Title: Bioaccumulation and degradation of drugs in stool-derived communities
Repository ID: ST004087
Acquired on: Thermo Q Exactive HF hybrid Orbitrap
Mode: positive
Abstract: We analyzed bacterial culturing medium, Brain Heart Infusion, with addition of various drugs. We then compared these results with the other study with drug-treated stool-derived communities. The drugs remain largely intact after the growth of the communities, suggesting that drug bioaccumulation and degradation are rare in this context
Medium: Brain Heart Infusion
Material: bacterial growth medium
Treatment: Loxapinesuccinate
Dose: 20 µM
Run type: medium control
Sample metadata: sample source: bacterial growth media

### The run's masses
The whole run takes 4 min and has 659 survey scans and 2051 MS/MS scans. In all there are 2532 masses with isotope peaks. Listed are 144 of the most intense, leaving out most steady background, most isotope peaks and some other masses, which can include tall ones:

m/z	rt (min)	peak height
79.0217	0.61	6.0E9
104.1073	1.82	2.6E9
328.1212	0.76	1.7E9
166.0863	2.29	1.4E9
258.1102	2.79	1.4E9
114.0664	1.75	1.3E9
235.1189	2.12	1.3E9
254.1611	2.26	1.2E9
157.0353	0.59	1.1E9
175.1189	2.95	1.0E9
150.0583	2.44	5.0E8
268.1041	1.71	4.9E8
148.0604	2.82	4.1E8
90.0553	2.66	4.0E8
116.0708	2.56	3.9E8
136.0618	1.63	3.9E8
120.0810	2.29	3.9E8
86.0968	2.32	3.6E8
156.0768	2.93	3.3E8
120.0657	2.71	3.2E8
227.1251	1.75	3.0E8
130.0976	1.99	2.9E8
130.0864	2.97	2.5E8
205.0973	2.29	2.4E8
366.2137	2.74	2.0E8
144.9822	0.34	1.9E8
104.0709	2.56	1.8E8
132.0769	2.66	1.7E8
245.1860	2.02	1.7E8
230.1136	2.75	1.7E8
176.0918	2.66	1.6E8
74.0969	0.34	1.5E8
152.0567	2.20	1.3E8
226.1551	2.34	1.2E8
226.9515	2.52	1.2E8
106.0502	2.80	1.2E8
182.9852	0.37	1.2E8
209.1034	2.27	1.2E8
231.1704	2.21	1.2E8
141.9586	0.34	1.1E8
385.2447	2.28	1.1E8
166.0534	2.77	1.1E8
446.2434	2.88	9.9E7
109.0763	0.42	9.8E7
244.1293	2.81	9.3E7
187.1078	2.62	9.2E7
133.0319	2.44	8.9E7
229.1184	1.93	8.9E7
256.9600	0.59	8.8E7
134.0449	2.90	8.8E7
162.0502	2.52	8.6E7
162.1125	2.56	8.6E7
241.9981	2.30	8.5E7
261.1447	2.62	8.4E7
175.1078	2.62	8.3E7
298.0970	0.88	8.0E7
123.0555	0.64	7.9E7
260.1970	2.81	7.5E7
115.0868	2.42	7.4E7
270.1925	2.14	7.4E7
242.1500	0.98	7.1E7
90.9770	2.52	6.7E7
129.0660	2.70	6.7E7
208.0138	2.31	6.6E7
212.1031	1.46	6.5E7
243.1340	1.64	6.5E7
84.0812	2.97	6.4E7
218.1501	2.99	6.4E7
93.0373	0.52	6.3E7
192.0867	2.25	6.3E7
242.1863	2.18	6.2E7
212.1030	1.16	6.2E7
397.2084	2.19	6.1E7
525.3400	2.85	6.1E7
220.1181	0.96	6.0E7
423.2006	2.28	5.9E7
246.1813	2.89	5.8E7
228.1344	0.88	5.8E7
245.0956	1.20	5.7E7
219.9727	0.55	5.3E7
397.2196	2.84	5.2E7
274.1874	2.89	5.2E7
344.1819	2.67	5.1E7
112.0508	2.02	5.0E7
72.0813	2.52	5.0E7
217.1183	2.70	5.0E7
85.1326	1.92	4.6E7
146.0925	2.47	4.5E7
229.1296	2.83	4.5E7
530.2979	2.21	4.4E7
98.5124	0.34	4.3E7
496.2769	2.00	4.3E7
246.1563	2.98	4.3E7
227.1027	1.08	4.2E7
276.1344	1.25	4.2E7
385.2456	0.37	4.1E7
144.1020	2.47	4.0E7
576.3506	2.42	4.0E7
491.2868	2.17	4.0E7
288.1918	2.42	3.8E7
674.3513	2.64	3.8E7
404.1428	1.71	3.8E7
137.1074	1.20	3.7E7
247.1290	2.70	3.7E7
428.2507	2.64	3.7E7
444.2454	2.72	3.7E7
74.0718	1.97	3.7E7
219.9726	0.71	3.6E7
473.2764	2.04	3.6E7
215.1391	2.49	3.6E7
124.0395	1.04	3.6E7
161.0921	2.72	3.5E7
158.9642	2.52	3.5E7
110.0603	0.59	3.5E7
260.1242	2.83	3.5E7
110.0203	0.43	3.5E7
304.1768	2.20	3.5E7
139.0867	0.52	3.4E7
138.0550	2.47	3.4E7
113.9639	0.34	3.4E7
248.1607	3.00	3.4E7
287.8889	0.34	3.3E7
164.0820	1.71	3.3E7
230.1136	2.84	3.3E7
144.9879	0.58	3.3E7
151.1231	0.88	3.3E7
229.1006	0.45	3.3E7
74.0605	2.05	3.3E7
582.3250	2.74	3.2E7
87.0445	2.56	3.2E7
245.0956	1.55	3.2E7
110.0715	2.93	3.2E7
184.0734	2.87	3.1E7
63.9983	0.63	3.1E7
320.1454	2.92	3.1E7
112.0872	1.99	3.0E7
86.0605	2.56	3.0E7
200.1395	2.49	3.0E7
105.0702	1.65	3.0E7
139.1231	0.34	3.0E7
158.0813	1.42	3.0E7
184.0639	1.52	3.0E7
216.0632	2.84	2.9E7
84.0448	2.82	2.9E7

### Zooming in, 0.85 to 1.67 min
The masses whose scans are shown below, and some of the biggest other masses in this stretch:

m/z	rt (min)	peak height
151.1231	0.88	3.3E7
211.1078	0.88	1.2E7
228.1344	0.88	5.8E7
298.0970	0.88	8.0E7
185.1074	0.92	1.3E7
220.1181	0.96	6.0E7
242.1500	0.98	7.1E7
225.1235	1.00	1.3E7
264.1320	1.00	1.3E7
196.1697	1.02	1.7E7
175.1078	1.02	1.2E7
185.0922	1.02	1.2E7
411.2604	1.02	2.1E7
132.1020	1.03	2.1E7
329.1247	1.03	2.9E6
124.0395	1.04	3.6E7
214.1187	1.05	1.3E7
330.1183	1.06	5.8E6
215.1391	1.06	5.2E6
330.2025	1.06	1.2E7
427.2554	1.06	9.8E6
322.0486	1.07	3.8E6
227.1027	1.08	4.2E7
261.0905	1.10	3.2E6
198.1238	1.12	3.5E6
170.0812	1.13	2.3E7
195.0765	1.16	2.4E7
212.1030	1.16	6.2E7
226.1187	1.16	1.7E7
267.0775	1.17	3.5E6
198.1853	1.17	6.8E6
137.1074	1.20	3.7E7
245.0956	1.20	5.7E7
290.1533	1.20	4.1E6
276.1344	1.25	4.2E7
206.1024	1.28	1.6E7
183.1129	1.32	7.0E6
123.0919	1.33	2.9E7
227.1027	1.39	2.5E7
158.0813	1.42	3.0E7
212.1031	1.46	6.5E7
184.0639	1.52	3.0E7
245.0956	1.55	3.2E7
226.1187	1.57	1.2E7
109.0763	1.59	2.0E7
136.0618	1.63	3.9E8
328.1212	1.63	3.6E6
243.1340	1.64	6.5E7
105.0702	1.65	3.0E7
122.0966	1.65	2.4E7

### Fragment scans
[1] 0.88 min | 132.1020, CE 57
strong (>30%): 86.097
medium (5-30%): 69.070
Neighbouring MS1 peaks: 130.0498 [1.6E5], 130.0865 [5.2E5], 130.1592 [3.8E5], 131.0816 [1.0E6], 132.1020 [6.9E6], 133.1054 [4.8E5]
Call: Tentatively Isoleucine, CCC(C)C(N)C(=O)O or a related isomer (C6H13NO2, [M+H]+).
Assigned peaks:
- 69.070 = C5H9+
- 86.097 = C5H12N+
Structure candidates for C6H13NO2 [M+H]+, most likely first:
- Isoleucine, CCC(C)C(N)C(=O)O 26%
- Leucine, CC(C)CC(N)C(=O)O 9%
- Norleucine, CCCCC(N)C(=O)O 3%
- none of these 62%

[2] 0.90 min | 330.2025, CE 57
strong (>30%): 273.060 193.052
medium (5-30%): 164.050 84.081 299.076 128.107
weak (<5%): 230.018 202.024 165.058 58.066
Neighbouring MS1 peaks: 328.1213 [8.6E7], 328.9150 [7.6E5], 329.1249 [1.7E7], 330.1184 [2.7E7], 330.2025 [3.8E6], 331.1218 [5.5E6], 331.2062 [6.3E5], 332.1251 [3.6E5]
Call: The ion is C15H28N3O5+. This scan alone may not settle the call. Much of the strong signal is not assigned to this ion. The spectrum may be mixed.

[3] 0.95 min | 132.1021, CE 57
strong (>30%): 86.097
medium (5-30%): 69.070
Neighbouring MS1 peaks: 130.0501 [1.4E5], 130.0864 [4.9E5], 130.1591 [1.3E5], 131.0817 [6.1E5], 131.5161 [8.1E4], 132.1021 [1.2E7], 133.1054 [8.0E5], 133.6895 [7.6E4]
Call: The ion is C6H14NO2+. Possibly formed in the source.
Assigned peaks:
- 69.070 = C5H9+
- 86.097 = C5H12N+

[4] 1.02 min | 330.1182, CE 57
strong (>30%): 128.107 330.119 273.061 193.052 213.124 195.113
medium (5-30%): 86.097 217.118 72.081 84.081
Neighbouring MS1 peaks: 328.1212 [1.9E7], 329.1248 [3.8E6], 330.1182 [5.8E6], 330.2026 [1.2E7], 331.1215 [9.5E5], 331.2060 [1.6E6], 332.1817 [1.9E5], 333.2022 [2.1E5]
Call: Likely Loxapine, CN1CCN(C2=Nc3ccccc3Oc3ccc(Cl)cc32)CC1 (C18H18ClN3O, [M+H]+). Likely class: Benzoxazines. The selected precursor is its M+2 isotope peak. The spectrum may be mixed.

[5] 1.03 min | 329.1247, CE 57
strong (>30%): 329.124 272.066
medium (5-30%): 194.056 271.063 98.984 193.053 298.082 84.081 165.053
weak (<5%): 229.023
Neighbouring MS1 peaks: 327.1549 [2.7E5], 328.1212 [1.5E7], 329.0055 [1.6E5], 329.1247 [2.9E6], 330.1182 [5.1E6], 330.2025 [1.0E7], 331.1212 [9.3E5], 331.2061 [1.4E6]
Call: The ion is C18H19ClN3O+. The selected precursor is its M+1 isotope peak.

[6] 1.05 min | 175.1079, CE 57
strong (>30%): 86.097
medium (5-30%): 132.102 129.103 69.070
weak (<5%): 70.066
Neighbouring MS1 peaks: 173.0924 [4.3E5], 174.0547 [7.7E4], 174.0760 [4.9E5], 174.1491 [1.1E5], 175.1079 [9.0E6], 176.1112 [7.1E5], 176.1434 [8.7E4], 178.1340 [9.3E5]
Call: Tentatively 2-(carbamoylamino)-3-methylpentanoic acid, CCC(C)C(NC(N)=O)C(=O)O or a related isomer (C7H14N2O3, [M+H]+).
Assigned peaks:
- 69.070 = C5H9+
- 86.097 = C5H12N+
- 129.103 = C6H13N2O+
- 132.102 = C6H14NO2+
Structure candidates for C7H14N2O3 [M+H]+, most likely first:
- 2-(carbamoylamino)-3-methylpentanoic acid, CCC(C)C(NC(N)=O)C(=O)O 40%
- CC(C)CC(NC(N)=O)C(=O)O 4%
- none of these 56%

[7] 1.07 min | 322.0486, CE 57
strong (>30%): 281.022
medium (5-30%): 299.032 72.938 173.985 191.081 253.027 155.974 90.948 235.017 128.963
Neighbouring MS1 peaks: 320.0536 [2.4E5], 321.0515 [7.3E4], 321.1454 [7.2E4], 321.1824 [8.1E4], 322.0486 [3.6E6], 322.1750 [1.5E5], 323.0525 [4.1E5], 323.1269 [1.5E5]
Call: Reads as iron adduct ion (FeC12H16N3O4+).

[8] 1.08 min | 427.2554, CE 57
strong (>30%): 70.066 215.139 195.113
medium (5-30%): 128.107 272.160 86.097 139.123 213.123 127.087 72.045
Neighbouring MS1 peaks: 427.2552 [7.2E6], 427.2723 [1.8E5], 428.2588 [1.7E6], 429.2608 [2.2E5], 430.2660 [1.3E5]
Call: Ion C20H35N4O6+, likely [M+H]+ of C20H34N4O6; structure open. Likely class: Polypeptides.
Assigned peaks:
- 70.066 = C4H8N+
- 72.045 = C3H6NO+
- 86.097 = C5H12N+
- 127.087 = C6H11N2O+
- 128.107 = C7H14NO+
- 139.123 = C8H15N2+
- 195.113 = C10H15N2O2+
- 213.123 = C10H17N2O3+
- 215.139 = C10H19N2O3+
- 272.160 = C12H22N3O4+
Structure candidates for C20H34N4O6 [M+H]+, most likely first:
- CC(=O)NC(CC(C)C)C(=O)NCC(=O)N1CCCC1C(=O)NC(C(=O)O)C(C)C (in silico) 12%
- none of these 88%

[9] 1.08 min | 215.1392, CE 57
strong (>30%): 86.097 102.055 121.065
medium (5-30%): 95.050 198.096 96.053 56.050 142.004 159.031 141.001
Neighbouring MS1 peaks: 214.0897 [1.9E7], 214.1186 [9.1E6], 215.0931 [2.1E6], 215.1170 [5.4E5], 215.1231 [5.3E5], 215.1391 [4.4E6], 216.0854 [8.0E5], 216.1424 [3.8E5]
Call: Elutes with scan 8, whose fragments include this mass, so it may be a piece formed before the scan. Without that clue: Ion C10H19N2O3+, likely [M+H]+ of C10H18N2O3; structure open.
Assigned peaks:
- 56.050 = C3H6N+
- 86.097 = C5H12N+
- 95.050 = C6H7O+
- 102.055 = C4H8NO2+
- 121.065 = C8H9O+

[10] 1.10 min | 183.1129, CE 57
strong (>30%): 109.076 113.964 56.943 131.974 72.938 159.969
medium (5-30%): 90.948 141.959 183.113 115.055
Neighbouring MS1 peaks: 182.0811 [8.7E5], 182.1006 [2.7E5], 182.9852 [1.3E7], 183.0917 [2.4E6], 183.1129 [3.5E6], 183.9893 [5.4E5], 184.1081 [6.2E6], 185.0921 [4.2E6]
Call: Reads as inorganic or metal-containing ion. The spectrum may be mixed.

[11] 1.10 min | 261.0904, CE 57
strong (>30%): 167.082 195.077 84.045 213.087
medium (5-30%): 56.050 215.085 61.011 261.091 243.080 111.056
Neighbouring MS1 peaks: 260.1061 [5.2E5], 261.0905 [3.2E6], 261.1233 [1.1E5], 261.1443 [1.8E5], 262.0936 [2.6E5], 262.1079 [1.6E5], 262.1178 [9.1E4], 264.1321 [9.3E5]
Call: Ion C10H17N2O4S+, likely [M+H]+ of C10H16N2O4S; structure open.
Assigned peaks:
- 56.050 = C3H6N+
- 61.011 = C2H5S+
- 84.045 = C4H6NO+
- 111.056 = C5H7N2O+
- 167.082 = C8H11N2O2+
- 195.077 = C9H11N2O3+
- 213.087 = C9H13N2O4+
- 215.085 = C9H15N2O2S+
- 243.080 = C10H15N2O3S+
- 261.091 = C10H17N2O4S+ (precursor)
Structure candidates for C10H16N2O4S [M+H]+, most likely first:
- CSCCC1NC(=O)C(CCC(=O)O)NC1=O (in silico) 17%
- none of these 83%

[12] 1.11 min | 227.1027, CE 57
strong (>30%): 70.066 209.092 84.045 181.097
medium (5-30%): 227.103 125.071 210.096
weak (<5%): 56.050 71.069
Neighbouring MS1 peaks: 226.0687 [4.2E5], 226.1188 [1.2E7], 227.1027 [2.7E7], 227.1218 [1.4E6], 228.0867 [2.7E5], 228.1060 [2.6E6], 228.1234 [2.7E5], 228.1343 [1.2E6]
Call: Tentatively Cyclo(Pro-Glu), O=C(O)CCC1NC(=O)C2CCCN2C1=O or a related isomer (C10H14N2O4, [M+H]+). Likely class: Carboxylic acids and derivatives.
Assigned peaks:
- 56.050 = C3H6N+
- 70.066 = C4H8N+
- 84.045 = C4H6NO+
- 125.071 = C6H9N2O+
- 181.097 = C9H13N2O2+
- 209.092 = C10H13N2O3+
- 227.103 = C10H15N2O4+ (precursor)

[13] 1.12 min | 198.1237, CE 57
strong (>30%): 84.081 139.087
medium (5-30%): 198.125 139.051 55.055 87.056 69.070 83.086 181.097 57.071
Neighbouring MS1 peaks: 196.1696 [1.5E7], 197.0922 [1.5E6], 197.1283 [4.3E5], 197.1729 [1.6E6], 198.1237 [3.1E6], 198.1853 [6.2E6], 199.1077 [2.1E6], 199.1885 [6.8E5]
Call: Ion formula probably C9H16N3O2+. The spectrum may be mixed.
Assigned peaks:
- 55.055 = C4H7+
- 57.071 = C4H9+
- 69.070 = C5H9+
- 83.086 = C6H11+
- 84.081 = C5H10N+
- 87.056 = C3H7N2O+
- 139.051 = C6H7N2O2+
- 139.087 = C7H11N2O+
- 181.097 = C9H13N2O2+
- 198.125 = C9H16N3O2+ (precursor)

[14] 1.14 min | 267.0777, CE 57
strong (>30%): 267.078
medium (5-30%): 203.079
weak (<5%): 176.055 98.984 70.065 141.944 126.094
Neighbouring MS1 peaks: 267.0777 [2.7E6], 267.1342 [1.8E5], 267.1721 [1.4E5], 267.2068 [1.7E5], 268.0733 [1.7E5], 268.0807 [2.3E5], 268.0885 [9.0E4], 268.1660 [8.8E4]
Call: Ion formula probably C10H16N2NaO3S+.
Assigned peaks:
- 70.065 = C4H8N+
- 176.055 = C7H9N2NaO2+•
- 203.079 = C9H12N2NaO2+
- 267.078 = C10H16N2NaO3S+ (precursor)
Structure candidates for C10H16N2O3S [M+Na]+, most likely first:
- Cyclo(L-Pro-OMet), C[S+]([O-])CCC1NC(=O)C2CCCN2C1=O 37%
- none of these 63%

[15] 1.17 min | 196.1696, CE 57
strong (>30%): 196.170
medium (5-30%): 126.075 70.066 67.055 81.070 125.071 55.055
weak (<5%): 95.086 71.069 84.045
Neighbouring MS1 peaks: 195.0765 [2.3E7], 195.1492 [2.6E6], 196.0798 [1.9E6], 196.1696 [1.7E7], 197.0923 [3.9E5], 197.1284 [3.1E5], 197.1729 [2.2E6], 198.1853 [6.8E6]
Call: The ion is C12H22NO+.
Assigned peaks:
- 55.055 = C4H7+
- 67.055 = C5H7+
- 70.066 = C4H8N+
- 81.070 = C6H9+
- 84.045 = C4H6NO+
- 95.086 = C7H11+
- 196.170 = C12H22NO+ (precursor)

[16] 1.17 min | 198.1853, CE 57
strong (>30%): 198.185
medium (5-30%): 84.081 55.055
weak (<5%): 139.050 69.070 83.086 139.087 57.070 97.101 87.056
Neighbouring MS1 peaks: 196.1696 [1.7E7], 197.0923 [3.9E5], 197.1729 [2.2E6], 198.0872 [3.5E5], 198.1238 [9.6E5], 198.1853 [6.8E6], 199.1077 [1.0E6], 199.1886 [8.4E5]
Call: Tentatively Azacyclotridecan-2-one, O=C1CCCCCCCCCCCN1 (C12H23NO, [M+H]+).
Assigned peaks:
- 55.055 = C4H7+
- 57.070 = C4H9+
- 69.070 = C5H9+
- 83.086 = C6H11+
- 84.081 = C5H10N+
- 97.101 = C7H13+
- 198.185 = C12H24NO+ (precursor)
Structure candidates, most likely first:
- Azacyclotridecan-2-one, O=C1CCCCCCCCCCCN1 as [M+H]+ 63%
- 5-aminododecanoic acid, CCCCCCCC(N)CCCC(=O)O as [M+H-H2O]+ 3%
- none of these 34%

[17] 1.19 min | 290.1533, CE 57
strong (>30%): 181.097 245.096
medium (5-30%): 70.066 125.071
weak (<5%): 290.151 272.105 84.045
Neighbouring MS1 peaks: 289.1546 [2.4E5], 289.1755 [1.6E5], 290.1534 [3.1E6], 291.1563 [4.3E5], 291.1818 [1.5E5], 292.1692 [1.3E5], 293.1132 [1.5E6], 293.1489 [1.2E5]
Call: Ion formula probably C12H24N3O3S+.
Assigned peaks:
- 70.066 = C4H8N+
- 125.071 = C6H9N2O+
- 181.097 = C9H13N2O2+
- 245.096 = C10H17N2O3S+
- 290.151 = C12H24N3O3S+ (precursor)

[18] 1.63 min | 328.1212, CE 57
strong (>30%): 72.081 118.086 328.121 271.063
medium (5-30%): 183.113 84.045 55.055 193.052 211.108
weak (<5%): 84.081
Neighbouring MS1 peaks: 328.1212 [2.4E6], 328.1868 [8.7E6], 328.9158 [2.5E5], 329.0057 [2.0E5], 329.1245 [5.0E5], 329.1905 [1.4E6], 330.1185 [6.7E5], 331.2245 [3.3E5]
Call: Tentatively Loxapine, CN1CCN(C2=Nc3ccccc3Oc3ccc(Cl)cc32)CC1 (C18H18ClN3O, [M+H]+). Likely class: Benzoxazines. The spectrum may be mixed.
Assigned peaks:
- 55.055 = C4H7+
- 72.081 = C4H10N+
- 84.045 = C4H6NO+
- 84.081 = C5H10N+
- 193.052 = C10H10ClN2+
- 271.063 = C15H12ClN2O+
- 328.121 = C18H19ClN3O+ (precursor)
Structure candidates for C18H18ClN3O [M+H]+, most likely first:
- Loxapine, CN1CCN(C2=Nc3ccccc3Oc3ccc(Cl)cc32)CC1 65%
- CN1CCN(C2=Nc3ccccc3Oc3cccc(Cl)c32)CC1 4%
- CN1CCN(c2cc(Cl)cc3c2Oc2ccccc2C=N3)CC1 4%
- CN1CCN(C2=c3cc(Cl)ccc3=Nc3ccccc3O2)CC1 4%
- none of these 23%

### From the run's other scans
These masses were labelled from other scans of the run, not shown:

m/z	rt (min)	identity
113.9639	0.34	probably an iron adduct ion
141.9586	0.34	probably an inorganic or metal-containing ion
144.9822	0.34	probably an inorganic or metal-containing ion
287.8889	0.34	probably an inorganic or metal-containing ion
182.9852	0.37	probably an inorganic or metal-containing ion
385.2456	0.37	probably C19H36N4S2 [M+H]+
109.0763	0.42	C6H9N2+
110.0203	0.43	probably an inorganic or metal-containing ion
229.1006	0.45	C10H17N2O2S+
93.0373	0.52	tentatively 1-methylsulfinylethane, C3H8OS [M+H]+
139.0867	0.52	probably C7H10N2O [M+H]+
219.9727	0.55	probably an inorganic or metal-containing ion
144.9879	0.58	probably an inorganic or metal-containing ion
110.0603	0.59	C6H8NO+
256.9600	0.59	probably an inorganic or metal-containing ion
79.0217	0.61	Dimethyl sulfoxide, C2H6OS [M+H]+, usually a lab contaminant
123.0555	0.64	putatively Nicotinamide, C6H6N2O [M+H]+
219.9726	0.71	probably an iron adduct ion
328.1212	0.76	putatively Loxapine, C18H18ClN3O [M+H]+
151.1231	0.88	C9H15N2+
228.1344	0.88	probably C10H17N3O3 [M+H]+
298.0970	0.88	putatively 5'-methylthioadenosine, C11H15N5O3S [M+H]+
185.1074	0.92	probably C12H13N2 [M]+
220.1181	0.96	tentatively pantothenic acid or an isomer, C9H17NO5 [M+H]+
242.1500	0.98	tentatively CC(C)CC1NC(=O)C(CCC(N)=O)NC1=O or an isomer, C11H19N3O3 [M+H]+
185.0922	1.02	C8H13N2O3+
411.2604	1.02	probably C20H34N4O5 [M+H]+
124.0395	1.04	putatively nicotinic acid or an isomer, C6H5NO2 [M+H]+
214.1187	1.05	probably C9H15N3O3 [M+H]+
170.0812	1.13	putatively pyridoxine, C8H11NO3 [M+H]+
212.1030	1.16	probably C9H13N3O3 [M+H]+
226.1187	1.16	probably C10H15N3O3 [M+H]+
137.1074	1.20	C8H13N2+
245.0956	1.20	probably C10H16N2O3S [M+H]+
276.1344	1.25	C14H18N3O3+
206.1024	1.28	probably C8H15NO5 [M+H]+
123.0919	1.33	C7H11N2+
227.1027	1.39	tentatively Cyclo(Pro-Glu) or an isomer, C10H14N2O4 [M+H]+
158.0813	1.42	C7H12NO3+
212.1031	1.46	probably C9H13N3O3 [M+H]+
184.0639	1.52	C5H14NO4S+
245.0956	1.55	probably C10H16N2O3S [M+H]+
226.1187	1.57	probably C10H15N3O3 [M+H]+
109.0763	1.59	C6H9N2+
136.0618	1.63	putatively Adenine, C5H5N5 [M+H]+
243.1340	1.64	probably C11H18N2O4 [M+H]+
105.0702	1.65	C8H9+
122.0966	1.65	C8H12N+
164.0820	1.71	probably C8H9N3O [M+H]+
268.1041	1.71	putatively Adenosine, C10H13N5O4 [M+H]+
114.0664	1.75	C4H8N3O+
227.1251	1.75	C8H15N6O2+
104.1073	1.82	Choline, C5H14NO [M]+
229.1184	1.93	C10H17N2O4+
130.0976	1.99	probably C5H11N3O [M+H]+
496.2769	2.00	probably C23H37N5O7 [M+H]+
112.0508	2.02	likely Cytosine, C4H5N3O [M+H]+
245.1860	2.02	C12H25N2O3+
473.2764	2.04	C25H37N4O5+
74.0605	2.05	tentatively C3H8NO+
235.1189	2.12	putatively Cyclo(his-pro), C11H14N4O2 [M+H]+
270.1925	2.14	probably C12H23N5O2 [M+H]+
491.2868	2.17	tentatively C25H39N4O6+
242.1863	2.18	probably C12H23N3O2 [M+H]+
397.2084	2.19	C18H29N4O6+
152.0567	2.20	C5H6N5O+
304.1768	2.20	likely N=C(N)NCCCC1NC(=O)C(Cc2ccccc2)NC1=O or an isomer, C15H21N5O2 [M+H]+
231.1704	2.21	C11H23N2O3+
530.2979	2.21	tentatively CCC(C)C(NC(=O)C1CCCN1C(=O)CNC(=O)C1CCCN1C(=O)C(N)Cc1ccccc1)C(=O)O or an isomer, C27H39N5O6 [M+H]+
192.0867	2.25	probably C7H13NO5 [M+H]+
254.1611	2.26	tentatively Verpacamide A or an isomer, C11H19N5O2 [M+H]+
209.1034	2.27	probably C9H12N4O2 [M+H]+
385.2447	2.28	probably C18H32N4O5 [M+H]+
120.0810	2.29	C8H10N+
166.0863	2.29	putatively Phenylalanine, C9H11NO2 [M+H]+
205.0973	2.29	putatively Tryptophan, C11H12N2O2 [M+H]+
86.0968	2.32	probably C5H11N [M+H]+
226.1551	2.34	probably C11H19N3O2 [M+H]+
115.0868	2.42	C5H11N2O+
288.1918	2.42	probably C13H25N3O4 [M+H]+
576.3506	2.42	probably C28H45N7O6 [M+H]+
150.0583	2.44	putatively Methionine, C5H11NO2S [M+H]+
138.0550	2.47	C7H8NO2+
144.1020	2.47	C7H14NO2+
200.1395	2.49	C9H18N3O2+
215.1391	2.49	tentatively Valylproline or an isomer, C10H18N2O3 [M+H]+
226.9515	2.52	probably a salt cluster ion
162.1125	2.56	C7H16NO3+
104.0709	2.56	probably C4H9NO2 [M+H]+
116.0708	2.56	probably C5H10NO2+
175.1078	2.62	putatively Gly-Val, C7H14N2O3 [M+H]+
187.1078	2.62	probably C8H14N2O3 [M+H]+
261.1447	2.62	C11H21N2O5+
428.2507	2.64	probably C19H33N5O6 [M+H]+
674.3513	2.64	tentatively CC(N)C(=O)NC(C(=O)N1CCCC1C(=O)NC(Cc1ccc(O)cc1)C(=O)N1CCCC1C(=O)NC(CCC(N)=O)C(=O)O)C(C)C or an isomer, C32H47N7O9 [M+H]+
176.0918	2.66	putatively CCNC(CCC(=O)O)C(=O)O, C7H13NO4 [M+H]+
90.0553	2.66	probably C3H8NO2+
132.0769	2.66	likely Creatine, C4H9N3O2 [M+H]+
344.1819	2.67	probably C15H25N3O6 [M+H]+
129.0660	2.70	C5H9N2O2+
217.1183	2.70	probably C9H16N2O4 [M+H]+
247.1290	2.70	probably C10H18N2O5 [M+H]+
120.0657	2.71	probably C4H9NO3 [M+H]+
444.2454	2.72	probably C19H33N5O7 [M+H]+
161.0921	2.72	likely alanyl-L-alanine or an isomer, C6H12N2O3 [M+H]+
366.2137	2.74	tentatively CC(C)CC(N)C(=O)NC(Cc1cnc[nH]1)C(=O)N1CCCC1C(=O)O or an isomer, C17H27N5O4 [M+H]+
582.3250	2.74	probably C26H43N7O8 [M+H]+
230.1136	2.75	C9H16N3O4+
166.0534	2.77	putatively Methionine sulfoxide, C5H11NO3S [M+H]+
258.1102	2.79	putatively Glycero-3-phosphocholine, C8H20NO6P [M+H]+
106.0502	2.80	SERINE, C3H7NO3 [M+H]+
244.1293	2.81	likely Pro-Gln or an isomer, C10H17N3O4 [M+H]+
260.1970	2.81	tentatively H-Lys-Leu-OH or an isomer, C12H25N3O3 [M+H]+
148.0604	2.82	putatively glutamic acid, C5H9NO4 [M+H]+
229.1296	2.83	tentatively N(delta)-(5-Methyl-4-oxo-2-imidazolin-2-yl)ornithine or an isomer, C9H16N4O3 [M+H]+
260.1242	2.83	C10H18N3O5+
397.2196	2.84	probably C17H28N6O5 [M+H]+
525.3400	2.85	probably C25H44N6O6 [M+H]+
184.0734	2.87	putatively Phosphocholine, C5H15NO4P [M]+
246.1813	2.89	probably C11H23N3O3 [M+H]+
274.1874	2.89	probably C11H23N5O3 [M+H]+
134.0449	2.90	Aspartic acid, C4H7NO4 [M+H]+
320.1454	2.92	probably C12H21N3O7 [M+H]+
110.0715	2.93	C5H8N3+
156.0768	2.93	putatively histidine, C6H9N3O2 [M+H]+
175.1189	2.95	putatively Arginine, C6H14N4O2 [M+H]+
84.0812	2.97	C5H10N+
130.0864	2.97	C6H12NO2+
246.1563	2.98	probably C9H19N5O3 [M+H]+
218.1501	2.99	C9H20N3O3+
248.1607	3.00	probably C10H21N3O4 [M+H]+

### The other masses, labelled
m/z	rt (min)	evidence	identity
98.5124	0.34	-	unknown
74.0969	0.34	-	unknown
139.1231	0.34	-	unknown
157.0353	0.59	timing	probably [2M+H]+ of the molecule that gives 79.0217 (Dimethyl sulfoxide), usually a lab contaminant
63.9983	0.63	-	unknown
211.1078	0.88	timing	probably [M+H-NH3]+ of the molecule that gives 228.1344 (C10H17N3O3)
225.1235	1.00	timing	probably [M+H-NH3]+ of the molecule that gives 242.1500 (tentatively CC(C)CC1NC(=O)C(CCC(N)=O)NC1=O or an isomer)
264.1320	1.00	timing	probably [M+Na]+ of the molecule that gives 242.1500 (tentatively CC(C)CC1NC(=O)C(CCC(N)=O)NC1=O or an isomer)
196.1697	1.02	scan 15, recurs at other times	C12H22NO+ (perhaps background, or a peak's tail)
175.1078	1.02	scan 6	tentatively 2-(carbamoylamino)-3-methylpentanoic acid or an isomer, C7H14N2O3 [M+H]+
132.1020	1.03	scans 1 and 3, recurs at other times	tentatively Isoleucine or an isomer, C6H13NO2 [M+H]+ (perhaps background, or a peak's tail)
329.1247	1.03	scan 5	perhaps an isotope peak of C18H19ClN3O+
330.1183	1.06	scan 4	perhaps an isotope peak of C18H19ClN3O+
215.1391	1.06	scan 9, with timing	C10H19N2O3+, probably an in-source fragment of the molecule that gives 427.2554 (C20H34N4O6)
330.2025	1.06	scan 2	probably C15H28N3O5+ (the spectrum may be mixed)
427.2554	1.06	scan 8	probably C20H34N4O6 [M+H]+
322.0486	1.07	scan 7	probably an iron adduct ion
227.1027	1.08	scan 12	tentatively Cyclo(Pro-Glu) or an isomer, C10H14N2O4 [M+H]+
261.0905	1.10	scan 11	probably C10H16N2O4S [M+H]+
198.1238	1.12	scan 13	tentatively C9H16N3O2+ (the spectrum may be mixed)
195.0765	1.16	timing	probably [M+H-NH3]+ of the molecule that gives 212.1030 (C9H13N3O3)
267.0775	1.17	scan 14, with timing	probably [M+Na]+ of the molecule that gives 245.0956 (C10H16N2O3S)
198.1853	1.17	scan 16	tentatively Azacyclotridecan-2-one, C12H23NO [M+H]+, usually a lab contaminant
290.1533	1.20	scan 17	tentatively C12H24N3O3S+
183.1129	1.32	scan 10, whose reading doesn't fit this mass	unknown
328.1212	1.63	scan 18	tentatively Loxapine, C18H18ClN3O [M+H]+ (the spectrum may be mixed)
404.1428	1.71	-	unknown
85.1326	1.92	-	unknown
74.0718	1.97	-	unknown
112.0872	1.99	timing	probably [M+H-H2O]+ of the molecule that gives 130.0976 (C5H11N3O)
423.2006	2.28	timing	probably [M+K]+ of the molecule that gives 385.2447 (C18H32N4O5)
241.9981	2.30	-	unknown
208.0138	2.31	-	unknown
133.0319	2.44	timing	probably [M+H-NH3]+ of the molecule that gives 150.0583 (putatively Methionine)
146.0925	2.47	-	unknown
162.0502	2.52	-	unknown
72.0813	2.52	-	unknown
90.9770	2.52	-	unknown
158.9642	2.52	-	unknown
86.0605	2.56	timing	probably [M+H-H2O]+ of the molecule that gives 104.0709 (C4H9NO2)
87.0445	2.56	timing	probably [M+H-NH3]+ of the molecule that gives 104.0709 (C4H9NO2)
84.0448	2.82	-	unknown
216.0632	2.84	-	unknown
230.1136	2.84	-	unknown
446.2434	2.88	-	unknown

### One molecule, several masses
- At 0.61 min, 2 masses probably come from one molecule, Dimethyl sulfoxide (C2H6OS), usually a lab contaminant: 79.0217 [M+H]+ and 157.0353 [2M+H]+.
- At 0.88 min, 2 masses probably come from one molecule, C10H17N3O3: 228.1344 [M+H]+ and 211.1078 [M+H-NH3]+.
- At 0.98 min, 3 masses probably come from one molecule, tentatively CC(C)CC1NC(=O)C(CCC(N)=O)NC1=O or an isomer (C11H19N3O3): 242.1500 [M+H]+, 264.1320 [M+Na]+ and 225.1235 [M+H-NH3]+.
- At 1.06 min, 2 masses probably come from one molecule, C20H34N4O6: 427.2554 [M+H]+ and 215.1391 fragment.
- At 1.16 min, 2 masses probably come from one molecule, C9H13N3O3: 212.1030 [M+H]+ and 195.0765 [M+H-NH3]+.
- At 1.20 min, 2 masses probably come from one molecule, C10H16N2O3S: 245.0956 [M+H]+ and 267.0775 [M+Na]+.
- At 1.99 min, 2 masses probably come from one molecule, C5H11N3O: 130.0976 [M+H]+ and 112.0872 [M+H-H2O]+.
- At 2.28 min, 2 masses probably come from one molecule, C18H32N4O5: 385.2447 [M+H]+ and 423.2006 [M+K]+.
- At 2.44 min, 2 masses probably come from one molecule, putatively Methionine (C5H11NO2S): 150.0583 [M+H]+ and 133.0319 [M+H-NH3]+.
- At 2.56 min, 3 masses probably come from one molecule, C4H9NO2: 104.0709 [M+H]+, 86.0605 [M+H-H2O]+ and 87.0445 [M+H-NH3]+.